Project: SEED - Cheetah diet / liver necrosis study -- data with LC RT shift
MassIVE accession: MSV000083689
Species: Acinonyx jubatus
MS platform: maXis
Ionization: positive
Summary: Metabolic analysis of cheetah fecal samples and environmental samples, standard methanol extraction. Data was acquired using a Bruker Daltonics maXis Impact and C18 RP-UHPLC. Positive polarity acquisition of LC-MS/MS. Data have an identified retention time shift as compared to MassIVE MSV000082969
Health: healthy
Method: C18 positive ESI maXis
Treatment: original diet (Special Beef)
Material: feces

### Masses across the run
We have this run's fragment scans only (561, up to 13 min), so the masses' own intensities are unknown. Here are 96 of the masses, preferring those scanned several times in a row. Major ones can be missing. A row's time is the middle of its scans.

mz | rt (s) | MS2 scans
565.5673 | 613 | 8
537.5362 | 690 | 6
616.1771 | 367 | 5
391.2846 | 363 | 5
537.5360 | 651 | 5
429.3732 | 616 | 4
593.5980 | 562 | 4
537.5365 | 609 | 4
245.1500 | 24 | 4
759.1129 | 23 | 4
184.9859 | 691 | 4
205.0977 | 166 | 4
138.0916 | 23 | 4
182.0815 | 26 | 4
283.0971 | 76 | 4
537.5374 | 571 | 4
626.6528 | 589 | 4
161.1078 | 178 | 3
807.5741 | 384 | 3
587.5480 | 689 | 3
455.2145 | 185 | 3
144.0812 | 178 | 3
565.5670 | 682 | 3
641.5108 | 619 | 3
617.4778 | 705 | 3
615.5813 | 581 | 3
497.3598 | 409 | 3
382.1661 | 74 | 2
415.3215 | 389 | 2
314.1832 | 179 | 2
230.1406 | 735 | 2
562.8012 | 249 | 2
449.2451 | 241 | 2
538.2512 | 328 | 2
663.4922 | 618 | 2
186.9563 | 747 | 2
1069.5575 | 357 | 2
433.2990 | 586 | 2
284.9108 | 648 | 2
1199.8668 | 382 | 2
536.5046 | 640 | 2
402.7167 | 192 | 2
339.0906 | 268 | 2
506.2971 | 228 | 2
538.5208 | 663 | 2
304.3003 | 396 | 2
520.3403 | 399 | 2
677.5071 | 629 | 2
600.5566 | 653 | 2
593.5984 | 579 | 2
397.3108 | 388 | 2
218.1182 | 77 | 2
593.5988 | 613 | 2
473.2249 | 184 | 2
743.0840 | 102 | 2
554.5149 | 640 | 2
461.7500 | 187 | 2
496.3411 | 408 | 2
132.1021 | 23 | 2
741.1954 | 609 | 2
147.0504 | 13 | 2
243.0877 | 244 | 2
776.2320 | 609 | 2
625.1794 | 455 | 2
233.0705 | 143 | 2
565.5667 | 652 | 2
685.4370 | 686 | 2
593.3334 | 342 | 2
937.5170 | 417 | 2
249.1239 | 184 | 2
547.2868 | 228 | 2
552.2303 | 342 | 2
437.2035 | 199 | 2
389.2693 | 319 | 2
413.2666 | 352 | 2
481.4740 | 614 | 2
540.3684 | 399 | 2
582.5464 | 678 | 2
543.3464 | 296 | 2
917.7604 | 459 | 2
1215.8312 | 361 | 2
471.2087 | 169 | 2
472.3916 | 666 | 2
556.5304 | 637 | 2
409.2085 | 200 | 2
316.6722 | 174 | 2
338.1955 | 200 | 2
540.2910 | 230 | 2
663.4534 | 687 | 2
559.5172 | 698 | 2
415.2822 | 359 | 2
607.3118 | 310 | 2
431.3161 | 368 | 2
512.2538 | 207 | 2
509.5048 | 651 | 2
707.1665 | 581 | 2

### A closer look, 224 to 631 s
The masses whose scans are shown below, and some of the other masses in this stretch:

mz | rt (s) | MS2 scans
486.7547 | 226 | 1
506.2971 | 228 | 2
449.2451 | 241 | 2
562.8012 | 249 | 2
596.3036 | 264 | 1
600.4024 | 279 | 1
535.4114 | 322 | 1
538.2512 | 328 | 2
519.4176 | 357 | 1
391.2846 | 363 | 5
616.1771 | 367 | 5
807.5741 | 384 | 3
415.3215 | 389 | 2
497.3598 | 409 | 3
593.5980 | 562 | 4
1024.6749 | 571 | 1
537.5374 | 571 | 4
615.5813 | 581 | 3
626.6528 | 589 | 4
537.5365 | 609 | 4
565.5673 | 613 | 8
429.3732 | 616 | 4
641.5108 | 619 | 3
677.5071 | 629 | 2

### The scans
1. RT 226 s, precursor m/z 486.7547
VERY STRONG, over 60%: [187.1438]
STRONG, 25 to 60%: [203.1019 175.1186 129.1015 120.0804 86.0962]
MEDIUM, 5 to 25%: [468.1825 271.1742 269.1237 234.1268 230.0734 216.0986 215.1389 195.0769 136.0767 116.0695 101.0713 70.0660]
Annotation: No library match. Formula: undetermined. Fragments with one fitting formula: 136.0767 C8H10NO+, 101.0713 C4H9N2O+, 86.0962 C5H12N+. Possible markers: 136.0767 (tyrosine immonium), 86.0962 (leucine or isoleucine immonium).

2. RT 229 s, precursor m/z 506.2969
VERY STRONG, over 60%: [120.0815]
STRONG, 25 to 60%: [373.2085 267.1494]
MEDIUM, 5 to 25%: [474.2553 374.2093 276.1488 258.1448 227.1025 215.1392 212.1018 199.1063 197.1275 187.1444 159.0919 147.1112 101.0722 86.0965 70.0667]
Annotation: C25H40N5O6+; most likely C25H39N5O6 as [M+H]+. No structure assigned. Confidence 0.85. Class: Polypeptides. This scan alone may not settle the call.
Ranked candidates for C25H39N5O6 [M+H]+:
- CCC(C)C(N)C(=O)NC(C(=O)NC(CCC(N)=O)C(=O)NC(Cc1ccccc1)C(=O)O)C(C)C (in silico): 0.06
- CC(C)CC(N)C(=O)NC(C(=O)NC(CCC(N)=O)C(=O)NC(Cc1ccccc1)C(=O)O)C(C)C (in silico): 0.05
- none of these: 0.89
Annotated peaks:
- 86.0965 C5H12N+
- 120.0815 C8H10N+
- 159.0919 C10H11N2+
- 187.1444 C9H19N2O2+
- 199.1063 C7H13N5O2+•
- 215.1392 C10H19N2O3+
- 227.1025 C10H15N2O4+
- 258.1448 C11H20N3O4+
- 267.1494 C17H19N2O+
- 373.2085 C16H29N4O6+

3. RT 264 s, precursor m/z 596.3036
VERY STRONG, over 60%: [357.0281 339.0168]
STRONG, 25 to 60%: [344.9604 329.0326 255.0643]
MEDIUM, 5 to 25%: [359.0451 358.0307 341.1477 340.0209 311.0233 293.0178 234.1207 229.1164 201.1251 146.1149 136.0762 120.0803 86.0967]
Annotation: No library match. Formula: undetermined. Fragments with one fitting formula: 136.0762 C8H10NO+, 86.0967 C5H12N+.

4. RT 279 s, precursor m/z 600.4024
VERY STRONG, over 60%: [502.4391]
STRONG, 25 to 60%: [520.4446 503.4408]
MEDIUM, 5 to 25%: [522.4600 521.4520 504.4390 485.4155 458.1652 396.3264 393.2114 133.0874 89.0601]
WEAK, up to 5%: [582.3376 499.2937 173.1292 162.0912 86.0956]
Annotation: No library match. Formula: undetermined. Mass differences fit SO3 to 520.4446. Fragments with one fitting formula: 89.0601 C4H9O2+.

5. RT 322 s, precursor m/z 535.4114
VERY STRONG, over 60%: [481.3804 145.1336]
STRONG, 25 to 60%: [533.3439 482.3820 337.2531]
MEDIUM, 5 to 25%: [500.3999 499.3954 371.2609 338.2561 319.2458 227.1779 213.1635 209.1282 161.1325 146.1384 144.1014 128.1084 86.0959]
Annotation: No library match. Formula: undetermined. Mass differences fit 3 H2O to 481.3804. Fragments with one fitting formula: 161.1325 C12H17+, 145.1336 C7H17N2O+.

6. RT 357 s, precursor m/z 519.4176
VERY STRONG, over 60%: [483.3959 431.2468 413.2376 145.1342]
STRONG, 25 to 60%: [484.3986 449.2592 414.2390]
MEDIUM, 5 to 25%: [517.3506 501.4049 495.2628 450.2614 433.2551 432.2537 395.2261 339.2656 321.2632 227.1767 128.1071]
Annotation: C31H55N2O4+; most likely C31H54N2O4 as [M+H]+. No structure assigned. Much of the strong signal is not assigned to this ion.

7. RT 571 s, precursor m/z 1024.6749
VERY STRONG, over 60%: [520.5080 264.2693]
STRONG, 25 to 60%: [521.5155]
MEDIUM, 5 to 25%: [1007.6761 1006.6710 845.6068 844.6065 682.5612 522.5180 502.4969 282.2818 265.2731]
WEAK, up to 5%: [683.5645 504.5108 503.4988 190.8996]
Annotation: Ion formula C52H98NO18+; adduct and structure open. Much of the strong signal is not assigned to this ion.

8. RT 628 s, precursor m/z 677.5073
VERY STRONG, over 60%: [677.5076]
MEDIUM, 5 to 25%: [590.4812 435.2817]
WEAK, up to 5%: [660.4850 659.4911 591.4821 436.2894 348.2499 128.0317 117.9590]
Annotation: C37H70N2NaO7+; most likely C37H70N2O7 as [M+Na]+. No structure assigned.

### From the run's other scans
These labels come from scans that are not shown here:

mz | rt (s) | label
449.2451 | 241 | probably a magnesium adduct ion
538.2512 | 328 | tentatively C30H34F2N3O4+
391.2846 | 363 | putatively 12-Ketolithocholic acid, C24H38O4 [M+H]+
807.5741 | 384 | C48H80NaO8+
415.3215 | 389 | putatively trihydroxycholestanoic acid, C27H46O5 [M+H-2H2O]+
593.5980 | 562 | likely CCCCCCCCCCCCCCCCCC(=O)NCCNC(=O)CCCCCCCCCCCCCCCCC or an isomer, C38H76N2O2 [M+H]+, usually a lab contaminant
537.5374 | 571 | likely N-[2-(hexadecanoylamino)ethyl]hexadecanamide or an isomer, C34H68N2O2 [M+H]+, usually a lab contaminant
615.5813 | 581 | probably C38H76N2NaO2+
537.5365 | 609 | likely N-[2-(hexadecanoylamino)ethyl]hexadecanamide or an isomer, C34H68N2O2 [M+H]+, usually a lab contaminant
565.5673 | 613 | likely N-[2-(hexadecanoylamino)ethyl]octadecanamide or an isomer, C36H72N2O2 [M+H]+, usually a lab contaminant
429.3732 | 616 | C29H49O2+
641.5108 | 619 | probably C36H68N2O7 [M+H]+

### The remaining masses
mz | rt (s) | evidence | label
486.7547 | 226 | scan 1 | unlabelled
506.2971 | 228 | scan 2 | probably C25H39N5O6 [M+H]+
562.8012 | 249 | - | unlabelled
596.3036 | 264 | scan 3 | unlabelled
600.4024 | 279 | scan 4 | unlabelled
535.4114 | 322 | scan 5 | unlabelled
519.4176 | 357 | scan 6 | probably C31H54N2O4 [M+H]+ (the spectrum may be mixed)
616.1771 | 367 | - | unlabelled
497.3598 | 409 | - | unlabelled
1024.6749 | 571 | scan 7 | probably C52H98NO18+ (the spectrum may be mixed)
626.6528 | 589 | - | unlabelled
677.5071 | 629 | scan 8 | probably C37H70N2O7 [M+Na]+